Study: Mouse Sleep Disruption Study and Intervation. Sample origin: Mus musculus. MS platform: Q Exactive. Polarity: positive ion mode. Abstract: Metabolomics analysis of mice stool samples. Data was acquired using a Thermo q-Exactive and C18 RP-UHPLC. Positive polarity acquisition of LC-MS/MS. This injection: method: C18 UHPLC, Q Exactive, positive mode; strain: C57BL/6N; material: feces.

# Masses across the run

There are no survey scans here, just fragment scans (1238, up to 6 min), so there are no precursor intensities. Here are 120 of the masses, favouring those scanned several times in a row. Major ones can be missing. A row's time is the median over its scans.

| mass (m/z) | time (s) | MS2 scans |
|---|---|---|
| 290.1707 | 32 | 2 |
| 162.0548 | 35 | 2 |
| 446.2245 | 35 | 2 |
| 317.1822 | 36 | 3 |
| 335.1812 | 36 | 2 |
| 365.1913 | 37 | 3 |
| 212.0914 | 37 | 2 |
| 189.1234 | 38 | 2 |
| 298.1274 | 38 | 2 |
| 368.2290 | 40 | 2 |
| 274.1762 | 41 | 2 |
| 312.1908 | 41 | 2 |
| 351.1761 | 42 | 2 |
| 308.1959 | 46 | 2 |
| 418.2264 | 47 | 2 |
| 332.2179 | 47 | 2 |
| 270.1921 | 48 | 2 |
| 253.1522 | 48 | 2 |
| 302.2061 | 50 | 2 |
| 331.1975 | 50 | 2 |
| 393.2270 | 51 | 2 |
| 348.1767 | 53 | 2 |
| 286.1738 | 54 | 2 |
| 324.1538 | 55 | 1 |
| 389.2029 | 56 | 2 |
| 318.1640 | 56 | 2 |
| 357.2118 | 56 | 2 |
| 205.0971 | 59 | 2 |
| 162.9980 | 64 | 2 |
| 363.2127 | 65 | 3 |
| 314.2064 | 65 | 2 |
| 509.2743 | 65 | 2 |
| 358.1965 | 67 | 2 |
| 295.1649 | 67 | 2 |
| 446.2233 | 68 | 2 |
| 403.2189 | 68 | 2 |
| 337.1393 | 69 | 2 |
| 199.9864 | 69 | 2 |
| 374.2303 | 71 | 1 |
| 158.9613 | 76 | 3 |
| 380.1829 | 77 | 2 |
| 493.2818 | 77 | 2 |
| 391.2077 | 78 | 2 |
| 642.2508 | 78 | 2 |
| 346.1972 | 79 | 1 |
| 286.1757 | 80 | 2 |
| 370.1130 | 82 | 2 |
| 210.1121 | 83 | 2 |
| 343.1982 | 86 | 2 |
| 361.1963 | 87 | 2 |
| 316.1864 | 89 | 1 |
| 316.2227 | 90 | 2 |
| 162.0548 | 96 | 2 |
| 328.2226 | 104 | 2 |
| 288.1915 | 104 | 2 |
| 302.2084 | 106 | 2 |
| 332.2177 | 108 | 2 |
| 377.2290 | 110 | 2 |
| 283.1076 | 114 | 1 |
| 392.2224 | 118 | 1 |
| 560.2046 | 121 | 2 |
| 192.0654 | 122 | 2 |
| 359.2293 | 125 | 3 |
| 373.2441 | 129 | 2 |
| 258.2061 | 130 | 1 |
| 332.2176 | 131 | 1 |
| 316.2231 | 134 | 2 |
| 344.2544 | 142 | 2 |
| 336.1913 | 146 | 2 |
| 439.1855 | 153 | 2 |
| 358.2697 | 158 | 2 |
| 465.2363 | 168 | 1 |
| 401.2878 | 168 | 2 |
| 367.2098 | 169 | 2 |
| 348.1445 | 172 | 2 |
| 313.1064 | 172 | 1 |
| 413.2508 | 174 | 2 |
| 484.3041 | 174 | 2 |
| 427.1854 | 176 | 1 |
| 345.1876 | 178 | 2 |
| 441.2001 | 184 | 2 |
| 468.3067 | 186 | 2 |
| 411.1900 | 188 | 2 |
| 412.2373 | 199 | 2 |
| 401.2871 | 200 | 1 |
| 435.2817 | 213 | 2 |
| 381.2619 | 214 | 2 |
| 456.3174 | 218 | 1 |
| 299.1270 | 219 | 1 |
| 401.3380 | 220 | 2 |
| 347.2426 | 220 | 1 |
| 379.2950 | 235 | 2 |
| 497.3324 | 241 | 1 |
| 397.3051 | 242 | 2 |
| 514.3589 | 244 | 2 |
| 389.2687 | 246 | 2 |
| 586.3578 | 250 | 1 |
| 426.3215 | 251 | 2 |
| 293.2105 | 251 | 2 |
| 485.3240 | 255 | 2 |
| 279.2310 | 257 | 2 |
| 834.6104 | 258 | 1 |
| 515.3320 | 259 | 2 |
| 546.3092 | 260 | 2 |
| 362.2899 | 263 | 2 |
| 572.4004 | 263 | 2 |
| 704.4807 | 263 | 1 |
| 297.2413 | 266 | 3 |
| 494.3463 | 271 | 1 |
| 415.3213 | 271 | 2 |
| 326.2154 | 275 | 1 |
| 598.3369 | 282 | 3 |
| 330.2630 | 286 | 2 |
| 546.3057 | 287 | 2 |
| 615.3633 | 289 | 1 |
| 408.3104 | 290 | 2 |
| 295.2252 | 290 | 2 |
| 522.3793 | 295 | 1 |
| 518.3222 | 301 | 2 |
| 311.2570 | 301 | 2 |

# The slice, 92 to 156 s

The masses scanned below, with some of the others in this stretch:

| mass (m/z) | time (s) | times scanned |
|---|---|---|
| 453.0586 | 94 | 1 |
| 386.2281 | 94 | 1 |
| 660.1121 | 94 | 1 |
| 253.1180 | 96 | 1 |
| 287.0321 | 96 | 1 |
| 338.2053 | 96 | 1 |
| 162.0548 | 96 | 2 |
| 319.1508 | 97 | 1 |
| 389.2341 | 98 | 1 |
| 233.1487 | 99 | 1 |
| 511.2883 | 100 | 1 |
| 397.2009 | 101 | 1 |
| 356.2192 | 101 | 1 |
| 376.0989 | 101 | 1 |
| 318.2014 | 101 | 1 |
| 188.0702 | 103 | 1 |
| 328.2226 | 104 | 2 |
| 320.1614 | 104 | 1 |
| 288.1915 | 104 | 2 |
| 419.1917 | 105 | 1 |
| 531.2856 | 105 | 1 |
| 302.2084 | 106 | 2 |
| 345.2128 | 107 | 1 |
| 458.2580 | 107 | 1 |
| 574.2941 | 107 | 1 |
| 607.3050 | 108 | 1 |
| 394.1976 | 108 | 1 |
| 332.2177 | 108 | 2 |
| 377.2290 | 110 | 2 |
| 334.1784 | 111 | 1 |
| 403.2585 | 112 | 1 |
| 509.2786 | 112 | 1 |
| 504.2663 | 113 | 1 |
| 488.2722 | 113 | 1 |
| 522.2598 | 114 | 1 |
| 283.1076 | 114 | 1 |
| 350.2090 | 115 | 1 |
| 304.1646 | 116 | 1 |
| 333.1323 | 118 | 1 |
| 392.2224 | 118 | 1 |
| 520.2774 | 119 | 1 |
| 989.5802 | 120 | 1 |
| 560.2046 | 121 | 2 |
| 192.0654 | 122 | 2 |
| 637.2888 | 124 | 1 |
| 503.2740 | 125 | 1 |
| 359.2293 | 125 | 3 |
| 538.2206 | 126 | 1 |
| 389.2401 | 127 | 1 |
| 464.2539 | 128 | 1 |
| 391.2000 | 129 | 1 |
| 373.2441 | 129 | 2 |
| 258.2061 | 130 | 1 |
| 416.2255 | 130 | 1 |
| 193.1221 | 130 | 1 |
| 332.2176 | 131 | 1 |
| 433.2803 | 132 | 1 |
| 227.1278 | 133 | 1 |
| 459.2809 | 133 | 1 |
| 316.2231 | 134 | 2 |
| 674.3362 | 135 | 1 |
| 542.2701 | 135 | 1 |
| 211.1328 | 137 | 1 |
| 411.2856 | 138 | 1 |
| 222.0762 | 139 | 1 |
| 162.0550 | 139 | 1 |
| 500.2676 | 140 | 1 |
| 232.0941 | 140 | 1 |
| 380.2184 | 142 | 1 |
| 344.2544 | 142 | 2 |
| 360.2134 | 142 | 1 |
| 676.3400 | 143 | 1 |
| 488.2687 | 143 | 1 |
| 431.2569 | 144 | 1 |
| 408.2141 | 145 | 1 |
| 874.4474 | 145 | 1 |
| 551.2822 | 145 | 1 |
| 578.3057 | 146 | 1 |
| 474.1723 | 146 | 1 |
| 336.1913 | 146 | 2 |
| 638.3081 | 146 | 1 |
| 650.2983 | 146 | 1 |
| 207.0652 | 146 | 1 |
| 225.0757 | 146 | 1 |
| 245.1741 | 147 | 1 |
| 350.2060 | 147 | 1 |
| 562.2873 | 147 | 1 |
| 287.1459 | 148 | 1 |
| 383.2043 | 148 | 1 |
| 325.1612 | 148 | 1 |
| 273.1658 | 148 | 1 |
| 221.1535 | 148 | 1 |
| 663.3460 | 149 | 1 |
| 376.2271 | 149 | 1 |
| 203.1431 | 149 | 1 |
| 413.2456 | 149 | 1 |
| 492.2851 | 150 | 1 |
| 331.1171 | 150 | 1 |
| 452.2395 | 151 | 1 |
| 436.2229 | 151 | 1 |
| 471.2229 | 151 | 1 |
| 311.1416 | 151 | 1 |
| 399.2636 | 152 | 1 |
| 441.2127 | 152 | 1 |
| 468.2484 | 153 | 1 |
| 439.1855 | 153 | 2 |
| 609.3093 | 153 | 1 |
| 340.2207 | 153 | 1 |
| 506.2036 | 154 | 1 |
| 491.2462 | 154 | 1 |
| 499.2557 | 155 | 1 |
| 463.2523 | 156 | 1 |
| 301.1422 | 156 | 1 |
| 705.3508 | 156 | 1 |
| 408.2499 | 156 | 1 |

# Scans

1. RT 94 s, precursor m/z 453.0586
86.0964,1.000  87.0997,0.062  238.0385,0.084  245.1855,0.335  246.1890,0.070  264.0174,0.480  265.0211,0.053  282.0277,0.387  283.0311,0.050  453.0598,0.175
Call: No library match. Tentative formulas, best first: C18H17N2O10S+ 0.13. By mass alone: 86.0964 C5H12N+.

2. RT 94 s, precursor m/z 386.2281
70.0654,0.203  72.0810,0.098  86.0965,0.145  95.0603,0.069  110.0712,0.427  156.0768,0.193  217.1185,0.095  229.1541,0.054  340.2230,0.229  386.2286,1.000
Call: Tentative composition C18H32N3O6+. Likely class: Carboxylic acids and derivatives.
Fragment ions: m/z 70.0654 C4H8N+; m/z 72.0810 C4H10N+; m/z 86.0965 C5H12N+; m/z 95.0603 C5H7N2+; m/z 110.0712 C5H8N3+; m/z 156.0768 C6H10N3O2+; m/z 217.1185 C9H17N2O4+; m/z 229.1541 C11H21N2O3+; m/z 340.2230 C17H30N3O4+; m/z 386.2286 precursor

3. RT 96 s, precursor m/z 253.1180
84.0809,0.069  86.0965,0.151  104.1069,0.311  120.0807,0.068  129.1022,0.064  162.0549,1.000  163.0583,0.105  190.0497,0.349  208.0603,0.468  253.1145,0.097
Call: Ion C12H17N2O4+, likely [M+NH4]+ of C12H13NO4; structure open.
Fragment ions: m/z 84.0809 C5H10N+; m/z 86.0965 C5H12N+; m/z 120.0807 C8H10N+; m/z 129.1022 C6H13N2O+; m/z 162.0549 C9H8NO2+; m/z 190.0497 C10H8NO3+; m/z 208.0603 C10H10NO4+

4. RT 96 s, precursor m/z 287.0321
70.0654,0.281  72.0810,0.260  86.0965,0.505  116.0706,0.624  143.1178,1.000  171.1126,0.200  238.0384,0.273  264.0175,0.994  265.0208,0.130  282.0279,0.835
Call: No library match. Formula: undetermined. By mass alone: 86.0965 C5H12N+, 72.0810 C4H10N+, 70.0654 C4H8N+.

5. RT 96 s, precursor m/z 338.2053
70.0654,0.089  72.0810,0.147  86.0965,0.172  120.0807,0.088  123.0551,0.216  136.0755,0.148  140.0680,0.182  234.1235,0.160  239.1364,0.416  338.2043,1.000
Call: Ion C15H29N3NaO4+, likely [M+Na]+ of C15H29N3O4; structure open. A better scan would help confirm this.
Fragment ions: m/z 70.0654 C4H8N+; m/z 72.0810 C4H10N+; m/z 86.0965 C5H12N+; m/z 120.0807 C8H10N+; m/z 123.0551 C6H7N2O+; m/z 136.0755 C8H10NO+; m/z 140.0680 C5H11NNaO2+; m/z 239.1364 C10H20N2NaO3+; m/z 338.2043 precursor

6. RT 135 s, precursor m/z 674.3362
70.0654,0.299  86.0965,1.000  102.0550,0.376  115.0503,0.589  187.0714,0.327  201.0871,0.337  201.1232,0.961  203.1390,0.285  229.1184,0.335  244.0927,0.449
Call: Ion C28H48N7O12+, likely [M+H]+ of C28H47N7O12; structure open.
Fragment ions: m/z 70.0654 C4H8N+; m/z 86.0965 C5H12N+; m/z 102.0550 C4H8NO2+; m/z 115.0503 C4H7N2O2+; m/z 187.0714 C7H11N2O4+; m/z 201.1232 C9H17N2O3+; m/z 203.1390 C9H19N2O3+

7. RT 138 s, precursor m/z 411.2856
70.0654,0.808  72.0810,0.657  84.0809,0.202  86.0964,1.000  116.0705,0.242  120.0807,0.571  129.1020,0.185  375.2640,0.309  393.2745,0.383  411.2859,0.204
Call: Tentative composition C22H39N2O5+.
Fragment ions: m/z 70.0654 C4H8N+; m/z 72.0810 C4H10N+; m/z 84.0809 C5H10N+; m/z 86.0964 C5H12N+; m/z 116.0705 C5H10NO2+; m/z 120.0807 C8H10N+; m/z 129.1020 C6H13N2O+; m/z 375.2640 C22H35N2O3+; m/z 393.2745 C22H37N2O4+; m/z 411.2859 precursor

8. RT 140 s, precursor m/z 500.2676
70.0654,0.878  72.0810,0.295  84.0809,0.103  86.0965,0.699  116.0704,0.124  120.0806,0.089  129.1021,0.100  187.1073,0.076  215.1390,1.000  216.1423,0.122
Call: Ion formula C22H38N5O8+; adduct and structure open.
Fragment ions: m/z 70.0654 C4H8N+; m/z 72.0810 C4H10N+; m/z 84.0809 C5H10N+; m/z 86.0965 C5H12N+; m/z 116.0704 C5H10NO2+; m/z 120.0806 C8H10N+; m/z 129.1021 C6H13N2O+; m/z 187.1073 C8H15N2O3+; m/z 215.1390 C10H19N2O3+

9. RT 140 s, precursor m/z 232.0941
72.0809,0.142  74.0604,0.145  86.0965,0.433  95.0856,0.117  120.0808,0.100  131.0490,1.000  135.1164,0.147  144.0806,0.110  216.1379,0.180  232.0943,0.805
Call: Tentative composition C11H15NNaO3+.
Fragment ions: m/z 72.0809 C4H10N+; m/z 74.0604 C3H8NO+; m/z 86.0965 C5H12N+; m/z 95.0856 C7H11+; m/z 120.0808 C8H10N+; m/z 131.0490 C9H7O+; m/z 135.1164 C10H15+; m/z 144.0806 C10H10N+; m/z 232.0943 precursor

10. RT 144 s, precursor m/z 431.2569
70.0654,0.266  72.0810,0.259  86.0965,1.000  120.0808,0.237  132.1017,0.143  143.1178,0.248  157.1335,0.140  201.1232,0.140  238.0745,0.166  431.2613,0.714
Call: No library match. Tentative formulas, best first: C21H39N2O5S+ 0.29. By mass alone: 120.0808 C8H10N+, 86.0965 C5H12N+, 72.0810 C4H10N+, 70.0654 C4H8N+.

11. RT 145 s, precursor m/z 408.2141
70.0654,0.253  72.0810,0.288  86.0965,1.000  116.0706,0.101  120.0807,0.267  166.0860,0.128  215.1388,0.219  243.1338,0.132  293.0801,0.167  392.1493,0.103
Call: [M+H]+ of C20H29N3O6; a weak lead is Leu-Glu-Phe, CC(C)CC(N)C(=O)NC(CCC(=O)O)C(=O)NC(Cc1ccccc1)C(=O)O or something close to it.
Fragment ions: m/z 70.0654 C4H8N+; m/z 72.0810 C4H10N+; m/z 86.0965 C5H12N+; m/z 116.0706 C5H10NO2+; m/z 120.0807 C8H10N+; m/z 166.0860 C9H12NO2+; m/z 215.1388 C10H19N2O3+; m/z 243.1338 C11H19N2O4+

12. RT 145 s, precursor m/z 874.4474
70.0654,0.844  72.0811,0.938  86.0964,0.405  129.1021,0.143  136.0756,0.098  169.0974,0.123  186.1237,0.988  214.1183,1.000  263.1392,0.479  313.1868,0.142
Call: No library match. Formula: undetermined. By mass alone: 86.0964 C5H12N+, 72.0811 C4H10N+, 70.0654 C4H8N+.

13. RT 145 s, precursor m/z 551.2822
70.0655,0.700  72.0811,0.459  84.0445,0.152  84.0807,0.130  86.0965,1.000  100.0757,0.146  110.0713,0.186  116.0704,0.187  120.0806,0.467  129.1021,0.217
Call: Tentative composition C22H43N6O8S+. This ion alone may not settle the call.
Fragment ions: m/z 70.0655 C4H8N+; m/z 72.0811 C4H10N+; m/z 84.0445 C4H6NO+; m/z 84.0807 C5H10N+; m/z 86.0965 C5H12N+; m/z 100.0757 C5H10NO+; m/z 110.0713 C5H8N3+; m/z 116.0704 C5H10NO2+; m/z 120.0806 C8H10N+; m/z 129.1021 C6H13N2O+

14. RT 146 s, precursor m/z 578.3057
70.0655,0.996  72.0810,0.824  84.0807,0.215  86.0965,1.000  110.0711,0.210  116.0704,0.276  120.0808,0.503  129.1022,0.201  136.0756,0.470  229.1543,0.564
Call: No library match. Tentative formulas, best first: C29H44N3O9+ 0.09. By mass alone: 120.0808 C8H10N+, 116.0704 C5H10NO2+, 110.0711 C5H8N3+, 86.0965 C5H12N+, 84.0807 C5H10N+, 72.0810 C4H10N+, 70.0655 C4H8N+.

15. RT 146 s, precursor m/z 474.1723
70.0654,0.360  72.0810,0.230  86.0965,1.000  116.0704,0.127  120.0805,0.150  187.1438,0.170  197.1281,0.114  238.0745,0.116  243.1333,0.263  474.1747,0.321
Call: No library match. Tentative formulas, best first: C19H28N3O11+ 0.09. By mass alone: 120.0805 C8H10N+, 116.0704 C5H10NO2+, 86.0965 C5H12N+, 72.0810 C4H10N+, 70.0654 C4H8N+.

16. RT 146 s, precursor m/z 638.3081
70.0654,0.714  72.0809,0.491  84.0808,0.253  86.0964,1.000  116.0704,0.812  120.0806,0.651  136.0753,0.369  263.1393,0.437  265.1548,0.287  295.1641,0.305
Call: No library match. Formula: undetermined. By mass alone: 120.0806 C8H10N+, 116.0704 C5H10NO2+, 86.0964 C5H12N+, 84.0808 C5H10N+, 72.0809 C4H10N+, 70.0654 C4H8N+.

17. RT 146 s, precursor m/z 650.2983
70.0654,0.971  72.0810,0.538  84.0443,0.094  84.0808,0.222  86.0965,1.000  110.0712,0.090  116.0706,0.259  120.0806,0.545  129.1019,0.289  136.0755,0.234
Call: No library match. Formula: undetermined. By mass alone: 120.0806 C8H10N+, 116.0706 C5H10NO2+, 86.0965 C5H12N+, 84.0808 C5H10N+, 84.0443 C4H6NO+, 72.0810 C4H10N+, 70.0654 C4H8N+.

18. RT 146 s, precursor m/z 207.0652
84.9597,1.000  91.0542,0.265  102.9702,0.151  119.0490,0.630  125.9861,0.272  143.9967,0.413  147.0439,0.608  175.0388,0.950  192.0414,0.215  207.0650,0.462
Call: [M+H-H2O]+ of C11H12O5; best candidate, uncertain: Sinapic acid, COc1cc(C=CC(=O)O)cc(OC)c1O.
Chance of each structure for C11H12O5 [M+H-H2O]+: Sinapic acid, COc1cc(C=CC(=O)O)cc(OC)c1O, p=0.66; not listed, p=0.34
Fragment ions: m/z 91.0542 C7H7+; m/z 119.0490 C8H7O+; m/z 147.0439 C9H7O2+; m/z 175.0388 C10H7O3+; m/z 192.0414 C10H8O4+•; m/z 207.0650 precursor

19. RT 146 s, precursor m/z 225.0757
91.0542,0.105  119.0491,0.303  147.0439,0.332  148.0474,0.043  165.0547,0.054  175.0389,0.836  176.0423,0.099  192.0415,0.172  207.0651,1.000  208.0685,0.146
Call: Appears at about the same time as scan 18, and together they fit one molecule, C11H12O5, as [M+H-H2O]+ there and [M+H]+ here. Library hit: Sinapic acid; C11H12O5; [M+H]+; COc1cc(C=CC(=O)O)cc(OC)c1O.
Fragment ions: m/z 91.0542 C7H7+ benzyl/tropylium; m/z 119.0491 C8H7O+; m/z 147.0439 C9H7O2+ coumaroyl acylium; m/z 165.0547 C9H9O3+; m/z 175.0389 C10H7O3+; m/z 192.0415 C10H8O4+•; m/z 207.0651 C11H11O4+

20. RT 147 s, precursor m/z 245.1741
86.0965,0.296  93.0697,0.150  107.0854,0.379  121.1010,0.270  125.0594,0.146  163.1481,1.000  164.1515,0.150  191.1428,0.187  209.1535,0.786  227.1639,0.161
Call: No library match. Formula: undetermined. Neutral losses: H2O to 227.1639, 2 H2O to 209.1535, 3 H2O to 191.1428. By mass alone: 86.0965 C5H12N+.

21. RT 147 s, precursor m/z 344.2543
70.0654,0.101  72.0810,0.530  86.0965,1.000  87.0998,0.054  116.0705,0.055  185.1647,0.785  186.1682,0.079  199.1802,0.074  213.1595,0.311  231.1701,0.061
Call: Ion C17H34N3O4+, likely [M+H]+ of C17H33N3O4; structure open.
Chance of each structure for C17H33N3O4 [M+H]+: Val-Ile-Ile, CCC(C)C(NC(=O)C(NC(=O)C(N)C(C)C)C(C)CC)C(=O)O, p=0.06; Val-Ile-Leu, CCC(C)C(NC(=O)C(N)C(C)C)C(=O)NC(CC(C)C)C(=O)O, p=0.04; Val-Leu-Ile, CCC(C)C(NC(=O)C(CC(C)C)NC(=O)C(N)C(C)C)C(=O)O, p=0.03; not listed, p=0.87
Fragment ions: m/z 70.0654 C4H8N+; m/z 72.0810 C4H10N+; m/z 86.0965 C5H12N+; m/z 116.0705 C5H10NO2+; m/z 185.1647 C10H21N2O+; m/z 199.1802 C11H23N2O+; m/z 213.1595 C11H21N2O2+; m/z 231.1701 C11H23N2O3+

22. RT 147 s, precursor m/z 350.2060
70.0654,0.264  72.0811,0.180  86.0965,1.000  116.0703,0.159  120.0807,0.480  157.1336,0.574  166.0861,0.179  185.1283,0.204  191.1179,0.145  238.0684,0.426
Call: Ion C18H28N3O4+, likely [M+H]+ of C18H27N3O4; structure open.
Chance of each structure for C18H27N3O4 [M+H]+: Ala-Ile-Phe, CCC(C)C(NC(=O)C(C)N)C(=O)NC(Cc1ccccc1)C(=O)O, p=0.08; Leu-Ala-Phe, CC(C)CC(N)C(=O)NC(C)C(=O)NC(Cc1ccccc1)C(=O)O, p=0.05; not listed, p=0.87
Fragment ions: m/z 70.0654 C4H8N+; m/z 72.0811 C4H10N+; m/z 86.0965 C5H12N+; m/z 116.0703 C5H10NO2+; m/z 120.0807 C8H10N+; m/z 157.1336 C8H17N2O+; m/z 166.0861 C9H12NO2+; m/z 185.1283 C9H17N2O2+; m/z 191.1179 C11H15N2O+

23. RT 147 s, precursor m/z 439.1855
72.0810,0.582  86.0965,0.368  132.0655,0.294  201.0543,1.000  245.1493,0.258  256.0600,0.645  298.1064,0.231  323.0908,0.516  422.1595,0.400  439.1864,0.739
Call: Tentative composition C24H27N2O6+.
Fragment ions: m/z 72.0810 C4H10N+; m/z 86.0965 C5H12N+; m/z 132.0655 C5H10NO3+; m/z 201.0543 C12H9O3+; m/z 256.0600 C14H10NO4+; m/z 298.1064 C17H16NO4+; m/z 323.0908 C19H15O5+; m/z 422.1595 C24H24NO6+; m/z 439.1864 precursor

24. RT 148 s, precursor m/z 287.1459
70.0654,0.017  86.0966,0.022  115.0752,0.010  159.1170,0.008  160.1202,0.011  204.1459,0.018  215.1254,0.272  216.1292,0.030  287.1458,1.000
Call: Ion C12H24NaO6+, likely [M+Na]+ of C12H24O6; structure open.
Chance of each structure for C12H24O6 [M+Na]+: 3-[2-[2-(2-propoxyethoxy)ethoxy]ethoxy]propanoic acid, CCCOCCOCCOCCOCCC(=O)O, p=0.41; CC(O)COC(C)COC(C)COC(C)C(=O)O (in silico), p=0.04; not listed, p=0.55
Fragment ions: m/z 215.1254 C9H20NaO4+; m/z 287.1458 precursor

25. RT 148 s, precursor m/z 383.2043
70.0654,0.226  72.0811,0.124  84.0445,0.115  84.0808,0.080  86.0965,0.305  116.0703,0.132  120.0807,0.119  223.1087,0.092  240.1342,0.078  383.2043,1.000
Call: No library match. Tentative formulas, best first: C14H32N4O6P+ 0.27. By mass alone: 120.0807 C8H10N+, 116.0703 C5H10NO2+, 86.0965 C5H12N+, 84.0808 C5H10N+, 84.0445 C4H6NO+, 72.0811 C4H10N+, 70.0654 C4H8N+.

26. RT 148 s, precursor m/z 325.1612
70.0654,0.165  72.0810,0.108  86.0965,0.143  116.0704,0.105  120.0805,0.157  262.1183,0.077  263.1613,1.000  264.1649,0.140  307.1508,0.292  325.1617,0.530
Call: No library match. Tentative formulas, best first: C12H25N2O8+ 0.20. Neutral losses: H2O to 307.1508. By mass alone: 120.0805 C8H10N+, 116.0704 C5H10NO2+, 86.0965 C5H12N+, 72.0810 C4H10N+, 70.0654 C4H8N+.

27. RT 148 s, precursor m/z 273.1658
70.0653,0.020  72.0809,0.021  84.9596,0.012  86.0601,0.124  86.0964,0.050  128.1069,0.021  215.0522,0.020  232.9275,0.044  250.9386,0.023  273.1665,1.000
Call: Likely inorganic or metal-containing ion. A better scan would help confirm this.

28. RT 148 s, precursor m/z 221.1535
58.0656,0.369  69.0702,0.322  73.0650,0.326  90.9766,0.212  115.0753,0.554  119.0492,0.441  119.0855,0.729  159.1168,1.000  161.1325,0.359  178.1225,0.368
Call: Ion C14H21O2+, likely [M+H]+ of C14H20O2; structure open.
Fragment ions: m/z 69.0702 C5H9+; m/z 73.0650 C4H9O+; m/z 115.0753 C6H11O2+; m/z 119.0492 C8H7O+; m/z 119.0855 C9H11+; m/z 159.1168 C12H15+; m/z 161.1325 C12H17+

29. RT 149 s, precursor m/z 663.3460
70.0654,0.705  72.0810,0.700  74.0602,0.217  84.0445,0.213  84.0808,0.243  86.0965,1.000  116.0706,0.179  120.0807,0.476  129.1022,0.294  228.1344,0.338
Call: Ion C30H47N8O9+, likely [M+H]+ of C30H46N8O9; structure open. A better scan would help confirm this.
Fragment ions: m/z 70.0654 C4H8N+; m/z 72.0810 C4H10N+; m/z 74.0602 C3H8NO+; m/z 84.0445 C4H6NO+; m/z 84.0808 C5H10N+; m/z 86.0965 C5H12N+; m/z 116.0706 C5H10NO2+; m/z 120.0807 C8H10N+; m/z 129.1022 C6H13N2O+; m/z 228.1344 C10H18N3O3+

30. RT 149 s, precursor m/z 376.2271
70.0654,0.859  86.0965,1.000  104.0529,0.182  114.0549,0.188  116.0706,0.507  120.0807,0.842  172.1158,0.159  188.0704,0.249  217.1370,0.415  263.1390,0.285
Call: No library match. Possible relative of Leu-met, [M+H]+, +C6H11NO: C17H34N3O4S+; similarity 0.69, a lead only. Formula: undetermined. By mass alone: 120.0807 C8H10N+, 116.0706 C5H10NO2+, 114.0549 C5H8NO2+, 86.0965 C5H12N+, 70.0654 C4H8N+.

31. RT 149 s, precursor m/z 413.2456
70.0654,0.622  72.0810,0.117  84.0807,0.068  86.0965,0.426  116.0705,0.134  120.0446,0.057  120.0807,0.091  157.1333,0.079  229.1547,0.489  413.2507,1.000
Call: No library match. Tentative formulas, best first: C21H37N2O4S+ 0.23. By mass alone: 120.0807 C8H10N+, 116.0705 C5H10NO2+, 86.0965 C5H12N+, 84.0807 C5H10N+, 72.0810 C4H10N+, 70.0654 C4H8N+.

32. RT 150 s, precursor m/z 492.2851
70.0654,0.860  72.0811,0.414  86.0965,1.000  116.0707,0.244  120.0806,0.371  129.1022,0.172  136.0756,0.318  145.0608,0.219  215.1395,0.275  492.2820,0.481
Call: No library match. Tentative formulas, best first: C29H38N3O4+ 0.19. By mass alone: 145.0608 C5H9N2O3+, 120.0806 C8H10N+, 116.0707 C5H10NO2+, 86.0965 C5H12N+, 72.0811 C4H10N+, 70.0654 C4H8N+.

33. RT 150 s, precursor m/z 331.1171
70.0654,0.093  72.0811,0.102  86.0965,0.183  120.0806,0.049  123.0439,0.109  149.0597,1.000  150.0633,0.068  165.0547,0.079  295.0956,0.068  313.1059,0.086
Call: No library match. Tentative formulas, best first: C10H25N2O6P2+ 0.34. By mass alone: 86.0965 C5H12N+, 72.0811 C4H10N+, 70.0654 C4H8N+.

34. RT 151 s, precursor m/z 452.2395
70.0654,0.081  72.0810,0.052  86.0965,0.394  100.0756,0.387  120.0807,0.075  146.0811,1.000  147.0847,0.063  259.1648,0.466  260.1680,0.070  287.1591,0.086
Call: Ion C22H34N3O7+, likely [M+H]+ of C22H33N3O7; structure open.
Fragment ions: m/z 70.0654 C4H8N+; m/z 72.0810 C4H10N+; m/z 86.0965 C5H12N+; m/z 100.0756 C5H10NO+; m/z 120.0807 C8H10N+; m/z 146.0811 C6H12NO3+; m/z 259.1648 C12H23N2O4+; m/z 287.1591 C13H23N2O5+

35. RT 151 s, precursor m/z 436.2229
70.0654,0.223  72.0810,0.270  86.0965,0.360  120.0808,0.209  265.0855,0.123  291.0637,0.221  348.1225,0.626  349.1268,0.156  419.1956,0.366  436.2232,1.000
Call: Ion C25H30N3O4+, likely [M+H]+ of C25H29N3O4; structure open.
Chance of each structure for C25H29N3O4 [M+H]+: Cadabicine, O=C1C=Cc2ccc(O)c(c2)Oc2ccc(cc2)C=CC(=O)NCCCNCCCCN1, p=0.22; O=C1C=Cc2ccc(cc2)Oc2cc(ccc2O)C=CC(=O)NCCCNCCCCN1 (in silico), p=0.06; not listed, p=0.72
Fragment ions: m/z 70.0654 C4H8N+; m/z 72.0810 C4H10N+; m/z 86.0965 C5H12N+; m/z 120.0808 C8H10N+; m/z 265.0855 C17H13O3+; m/z 348.1225 C21H18NO4+; m/z 419.1956 C25H27N2O4+; m/z 436.2232 precursor

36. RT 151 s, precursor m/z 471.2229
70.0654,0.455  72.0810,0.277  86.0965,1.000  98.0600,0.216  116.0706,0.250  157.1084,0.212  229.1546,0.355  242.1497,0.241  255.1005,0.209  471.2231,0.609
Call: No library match. Tentative formulas, best first: C24H31N4O6+ 0.09. By mass alone: 116.0706 C5H10NO2+, 86.0965 C5H12N+, 72.0810 C4H10N+, 70.0654 C4H8N+.

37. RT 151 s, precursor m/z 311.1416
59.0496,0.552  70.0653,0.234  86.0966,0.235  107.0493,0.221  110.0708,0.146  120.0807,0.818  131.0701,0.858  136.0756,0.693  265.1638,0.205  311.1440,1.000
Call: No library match. Tentative formulas, best first: C15H23N2O3S+ 0.35. By mass alone: 120.0807 C8H10N+, 110.0708 C5H8N3+, 107.0493 C7H7O+, 86.0966 C5H12N+, 70.0653 C4H8N+, 59.0496 C3H7O+.

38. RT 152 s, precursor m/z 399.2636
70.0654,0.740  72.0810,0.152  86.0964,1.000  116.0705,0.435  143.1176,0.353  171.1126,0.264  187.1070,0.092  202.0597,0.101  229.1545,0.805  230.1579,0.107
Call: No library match. Tentative formulas, best first: C24H35N2O3+ 0.57. Top candidate: [M+H]+ of C24H34N2O3. If C24H35N2O3+: assigned ions: 229.1545 C11H21N2O3+, 187.1070 C8H15N2O3+, 171.1126 C8H15N2O2+, 143.1176 C7H15N2O+, 116.0705 C5H10NO2+, 86.0964 C5H12N+, 72.0810 C4H10N+, 70.0654 C4H8N+.

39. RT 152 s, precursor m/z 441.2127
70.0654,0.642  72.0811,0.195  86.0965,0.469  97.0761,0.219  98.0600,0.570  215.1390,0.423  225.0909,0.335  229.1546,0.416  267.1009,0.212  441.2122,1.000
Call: Ion C23H29N4O5+, likely [M+H]+ of C23H28N4O5; structure open.
Chance of each structure for C23H28N4O5 [M+H]+: N=C(N)NCCCCNC(=O)C1c2cc(CCC(=O)O)ccc2OC1c1ccc(O)cc1 (in silico), p=0.13; N=C(N)NCCCCNC(=O)C1C(c2ccc(O)cc2)C(C(=O)O)C1c1ccc(O)cc1 (in silico), p=0.03; not listed, p=0.84
Fragment ions: m/z 70.0654 C4H8N+; m/z 72.0811 C4H10N+; m/z 86.0965 C5H12N+; m/z 97.0761 C5H9N2+; m/z 98.0600 C5H8NO+; m/z 215.1390 C10H19N2O3+; m/z 225.0909 C15H13O2+; m/z 229.1546 C11H21N2O3+; m/z 267.1009 C17H15O3+; m/z 441.2122 precursor

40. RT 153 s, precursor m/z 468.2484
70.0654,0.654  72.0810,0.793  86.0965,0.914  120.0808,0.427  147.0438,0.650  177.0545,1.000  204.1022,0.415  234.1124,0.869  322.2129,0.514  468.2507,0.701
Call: [M+H]+ of C26H33N3O5; a weak lead is COc1cc(C=CC(=O)N(CCCCN)CCCNC(=O)C=Cc2ccc(O)cc2)ccc1O or something close to it.
Chance of each structure for C26H33N3O5 [M+H]+: COc1cc(C=CC(=O)N(CCCCN)CCCNC(=O)C=Cc2ccc(O)cc2)ccc1O, p=0.08; COc1cc(C=CC(=O)NCCCCNCCCNC(=O)C=Cc2ccc(O)cc2)ccc1O, p=0.07; COc1cc(C=CC(=O)NCCCN(CCCCN)C(=O)C=Cc2ccc(O)cc2)ccc1O, p=0.06; COc1cc(C=CC(=O)NCCCNCCCCNC(=O)C=Cc2ccc(O)cc2)ccc1O, p=0.06; not listed, p=0.73
Fragment ions: m/z 70.0654 C4H8N+; m/z 72.0810 C4H10N+; m/z 86.0965 C5H12N+; m/z 120.0808 C8H10N+; m/z 147.0438 C9H7O2+; m/z 177.0545 C10H9O3+; m/z 204.1022 C12H14NO2+; m/z 234.1124 C13H16NO3+; m/z 322.2129 C17H28N3O3+; m/z 468.2507 precursor

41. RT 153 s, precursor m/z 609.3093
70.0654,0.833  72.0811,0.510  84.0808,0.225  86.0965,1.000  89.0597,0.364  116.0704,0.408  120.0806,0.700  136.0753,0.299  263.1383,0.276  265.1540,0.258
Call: Ion C29H45N4O10+, likely [M+H]+ of C29H44N4O10; structure open. A better scan would help confirm this.
Fragment ions: m/z 70.0654 C4H8N+; m/z 72.0811 C4H10N+; m/z 84.0808 C5H10N+; m/z 86.0965 C5H12N+; m/z 89.0597 C4H9O2+; m/z 116.0704 C5H10NO2+; m/z 120.0806 C8H10N+; m/z 136.0753 C8H10NO+; m/z 263.1383 C14H19N2O3+; m/z 265.1540 C14H21N2O3+

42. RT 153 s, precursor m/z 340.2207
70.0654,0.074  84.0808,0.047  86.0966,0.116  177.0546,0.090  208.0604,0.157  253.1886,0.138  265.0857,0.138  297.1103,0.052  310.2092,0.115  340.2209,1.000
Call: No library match. Formula: undetermined. Neutral losses: CH2O to 310.2092. By mass alone: 86.0966 C5H12N+, 84.0808 C5H10N+, 70.0654 C4H8N+.

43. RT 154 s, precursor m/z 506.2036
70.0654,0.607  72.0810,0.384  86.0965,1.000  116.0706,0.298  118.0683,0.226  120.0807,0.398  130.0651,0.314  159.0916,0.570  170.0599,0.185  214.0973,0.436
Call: Elutes with scan 40, and together they fit one molecule, C26H33N3O5, as [M+H]+ there and [M+K]+ here. [M+K]+ of C26H33N3O5; a weak lead is COc1cc(C=CC(=O)N(CCCCN)CCCNC(=O)C=Cc2ccc(O)cc2)ccc1O or something close to it. This ion alone may not settle the call.
Fragment ions: m/z 70.0654 C4H8N+; m/z 72.0810 C4H10N+; m/z 86.0965 C5H12N+; m/z 116.0706 C5H10NO2+; m/z 120.0807 C8H10N+; m/z 130.0651 C9H8N+; m/z 159.0916 C10H11N2+; m/z 170.0599 C11H8NO+; m/z 214.0973 C12H12N3O+

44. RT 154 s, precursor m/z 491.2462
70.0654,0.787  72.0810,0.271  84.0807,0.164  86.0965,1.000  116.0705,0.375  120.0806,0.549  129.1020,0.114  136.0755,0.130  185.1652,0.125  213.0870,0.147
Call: Ion C24H35N4O7+, likely [M+H]+ of C24H34N4O7; structure open.
Chance of each structure for C24H34N4O7 [M+H]+: CCC(C)C(NC(=O)C(N)CC(=O)O)C(=O)N1CCCC1C(=O)NC(Cc1ccccc1)C(=O)O, p=0.07; CC(C)CC(N)C(=O)NC(CC(=O)O)C(=O)N1CCCC1C(=O)NC(Cc1ccccc1)C(=O)O (in silico), p=0.03; not listed, p=0.90
Fragment ions: m/z 70.0654 C4H8N+; m/z 72.0810 C4H10N+; m/z 84.0807 C5H10N+; m/z 86.0965 C5H12N+; m/z 116.0705 C5H10NO2+; m/z 120.0806 C8H10N+; m/z 129.1020 C6H13N2O+; m/z 136.0755 C8H10NO+; m/z 185.1652 C10H21N2O+; m/z 213.0870 C9H13N2O4+

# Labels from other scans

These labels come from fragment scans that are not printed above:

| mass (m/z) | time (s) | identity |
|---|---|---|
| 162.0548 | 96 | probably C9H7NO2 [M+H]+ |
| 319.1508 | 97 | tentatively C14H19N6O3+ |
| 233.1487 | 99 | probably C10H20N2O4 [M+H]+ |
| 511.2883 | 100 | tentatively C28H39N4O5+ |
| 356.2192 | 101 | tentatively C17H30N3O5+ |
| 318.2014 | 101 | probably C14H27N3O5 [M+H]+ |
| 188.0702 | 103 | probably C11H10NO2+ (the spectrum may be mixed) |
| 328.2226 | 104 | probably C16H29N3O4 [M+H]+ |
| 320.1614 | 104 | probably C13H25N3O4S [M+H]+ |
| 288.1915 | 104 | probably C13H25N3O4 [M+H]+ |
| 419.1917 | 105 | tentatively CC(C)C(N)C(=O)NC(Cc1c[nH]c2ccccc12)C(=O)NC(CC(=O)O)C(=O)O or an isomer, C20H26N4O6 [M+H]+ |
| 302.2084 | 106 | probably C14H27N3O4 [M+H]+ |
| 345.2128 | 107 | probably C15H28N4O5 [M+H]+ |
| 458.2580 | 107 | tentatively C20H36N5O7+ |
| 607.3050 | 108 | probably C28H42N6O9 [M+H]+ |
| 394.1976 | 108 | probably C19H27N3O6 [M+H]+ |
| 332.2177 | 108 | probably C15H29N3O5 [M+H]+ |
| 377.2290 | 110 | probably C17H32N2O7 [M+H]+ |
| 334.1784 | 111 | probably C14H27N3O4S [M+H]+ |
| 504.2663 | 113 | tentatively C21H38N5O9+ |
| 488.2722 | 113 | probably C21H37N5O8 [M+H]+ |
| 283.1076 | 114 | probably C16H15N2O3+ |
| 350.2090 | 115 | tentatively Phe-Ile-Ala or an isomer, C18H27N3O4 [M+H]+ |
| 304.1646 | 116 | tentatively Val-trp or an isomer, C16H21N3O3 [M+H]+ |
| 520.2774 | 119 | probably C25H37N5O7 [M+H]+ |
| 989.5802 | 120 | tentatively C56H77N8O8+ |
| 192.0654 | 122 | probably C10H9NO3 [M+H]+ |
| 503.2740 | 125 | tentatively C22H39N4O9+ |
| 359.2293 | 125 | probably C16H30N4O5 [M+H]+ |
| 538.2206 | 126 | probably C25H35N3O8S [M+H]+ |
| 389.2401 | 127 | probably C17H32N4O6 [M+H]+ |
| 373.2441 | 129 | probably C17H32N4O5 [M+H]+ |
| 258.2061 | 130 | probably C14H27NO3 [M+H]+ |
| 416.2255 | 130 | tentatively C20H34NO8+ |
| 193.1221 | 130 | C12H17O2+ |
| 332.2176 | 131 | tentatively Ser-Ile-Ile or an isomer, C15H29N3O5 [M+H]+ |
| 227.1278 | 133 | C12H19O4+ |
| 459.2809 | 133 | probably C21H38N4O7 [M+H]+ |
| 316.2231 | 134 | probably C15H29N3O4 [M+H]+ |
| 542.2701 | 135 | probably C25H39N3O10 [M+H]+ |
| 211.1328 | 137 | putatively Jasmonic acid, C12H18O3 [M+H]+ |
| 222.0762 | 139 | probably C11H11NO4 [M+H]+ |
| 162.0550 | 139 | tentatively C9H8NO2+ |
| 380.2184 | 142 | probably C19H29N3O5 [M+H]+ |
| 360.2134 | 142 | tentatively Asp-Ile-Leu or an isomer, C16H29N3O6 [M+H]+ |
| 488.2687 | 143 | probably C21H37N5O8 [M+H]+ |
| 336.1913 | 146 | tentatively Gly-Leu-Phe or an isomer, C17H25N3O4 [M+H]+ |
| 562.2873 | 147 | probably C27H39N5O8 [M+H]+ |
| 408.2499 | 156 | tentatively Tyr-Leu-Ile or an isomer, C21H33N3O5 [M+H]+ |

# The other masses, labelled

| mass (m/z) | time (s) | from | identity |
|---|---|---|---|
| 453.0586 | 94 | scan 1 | unknown |
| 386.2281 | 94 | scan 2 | tentatively C18H32N3O6+ |
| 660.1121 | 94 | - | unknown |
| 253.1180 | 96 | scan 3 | probably C12H13NO4 [M+NH4]+ |
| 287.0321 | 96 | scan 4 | unknown |
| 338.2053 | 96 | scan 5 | probably C15H29N3O4 [M+Na]+ |
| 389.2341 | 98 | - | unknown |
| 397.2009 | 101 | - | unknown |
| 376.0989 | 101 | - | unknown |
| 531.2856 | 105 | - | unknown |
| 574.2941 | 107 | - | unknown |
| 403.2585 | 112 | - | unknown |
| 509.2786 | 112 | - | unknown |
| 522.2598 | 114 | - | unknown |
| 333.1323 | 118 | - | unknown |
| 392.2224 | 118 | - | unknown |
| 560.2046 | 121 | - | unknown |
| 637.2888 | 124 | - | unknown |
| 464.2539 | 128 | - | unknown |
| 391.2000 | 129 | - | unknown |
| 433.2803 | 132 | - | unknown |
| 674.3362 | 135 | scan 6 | probably C28H47N7O12 [M+H]+ |
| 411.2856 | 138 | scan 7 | tentatively C22H39N2O5+ |
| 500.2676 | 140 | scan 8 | C22H38N5O8+ |
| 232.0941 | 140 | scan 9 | tentatively C11H15NNaO3+ |
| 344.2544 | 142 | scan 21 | probably C17H33N3O4 [M+H]+ |
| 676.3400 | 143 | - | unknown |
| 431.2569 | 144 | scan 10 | unknown |
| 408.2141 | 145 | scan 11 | tentatively Leu-Glu-Phe or an isomer, C20H29N3O6 [M+H]+ |
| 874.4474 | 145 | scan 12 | unknown |
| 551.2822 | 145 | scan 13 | tentatively C22H43N6O8S+ |
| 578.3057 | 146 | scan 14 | unknown |
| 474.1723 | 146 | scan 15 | unknown |
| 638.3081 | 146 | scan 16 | unknown |
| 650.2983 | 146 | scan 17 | unknown |
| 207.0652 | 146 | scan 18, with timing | probably [M+H-H2O]+ of the molecule that gives 225.0757 (putatively Sinapic acid) |
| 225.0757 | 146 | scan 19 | putatively Sinapic acid, C11H12O5 [M+H]+ |
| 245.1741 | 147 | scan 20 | unknown |
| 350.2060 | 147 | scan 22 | probably C18H27N3O4 [M+H]+ |
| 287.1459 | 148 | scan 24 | probably C12H24O6 [M+Na]+ |
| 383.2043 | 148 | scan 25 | unknown |
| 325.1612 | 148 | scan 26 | unknown |
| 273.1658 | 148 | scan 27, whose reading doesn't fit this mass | unknown |
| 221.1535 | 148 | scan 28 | probably C14H20O2 [M+H]+ |
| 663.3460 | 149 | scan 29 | probably C30H46N8O9 [M+H]+ |
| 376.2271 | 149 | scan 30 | unknown |
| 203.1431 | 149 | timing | probably [M+H-H2O]+ of the molecule that gives 221.1535 (C14H20O2) |
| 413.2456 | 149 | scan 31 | unknown |
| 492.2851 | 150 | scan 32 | unknown |
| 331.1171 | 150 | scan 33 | unknown |
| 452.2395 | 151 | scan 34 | probably C22H33N3O7 [M+H]+ |
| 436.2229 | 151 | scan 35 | probably C25H29N3O4 [M+H]+ |
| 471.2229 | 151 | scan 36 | unknown |
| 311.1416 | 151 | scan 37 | unknown |
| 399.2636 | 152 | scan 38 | unknown |
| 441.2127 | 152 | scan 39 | probably C23H28N4O5 [M+H]+ |
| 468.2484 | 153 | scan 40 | tentatively COc1cc(C=CC(=O)N(CCCCN)CCCNC(=O)C=Cc2ccc(O)cc2)ccc1O or an isomer, C26H33N3O5 [M+H]+ |
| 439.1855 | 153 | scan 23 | tentatively C24H27N2O6+ |
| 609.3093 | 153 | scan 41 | probably C29H44N4O10 [M+H]+ |
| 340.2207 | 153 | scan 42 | unknown |
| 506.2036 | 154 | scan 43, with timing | probably [M+K]+ of the molecule that gives 468.2484 (C26H33N3O5) |
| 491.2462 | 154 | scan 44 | probably C24H34N4O7 [M+H]+ |
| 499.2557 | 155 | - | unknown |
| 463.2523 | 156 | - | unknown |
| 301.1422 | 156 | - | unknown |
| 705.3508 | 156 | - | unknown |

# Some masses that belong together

- At 146 s, 2 masses probably come from one molecule, putatively Sinapic acid (C11H12O5): 225.0757 [M+H]+ and 207.0652 [M+H-H2O]+.
- At 148 s, 2 masses probably come from one molecule, C14H20O2: 221.1535 [M+H]+ and 203.1431 [M+H-H2O]+.
- At 153 s, 2 masses probably come from one molecule, tentatively COc1cc(C=CC(=O)N(CCCCN)CCCNC(=O)C=Cc2ccc(O)cc2)ccc1O or an isomer (C26H33N3O5): 468.2484 [M+H]+ and 506.2036 [M+K]+.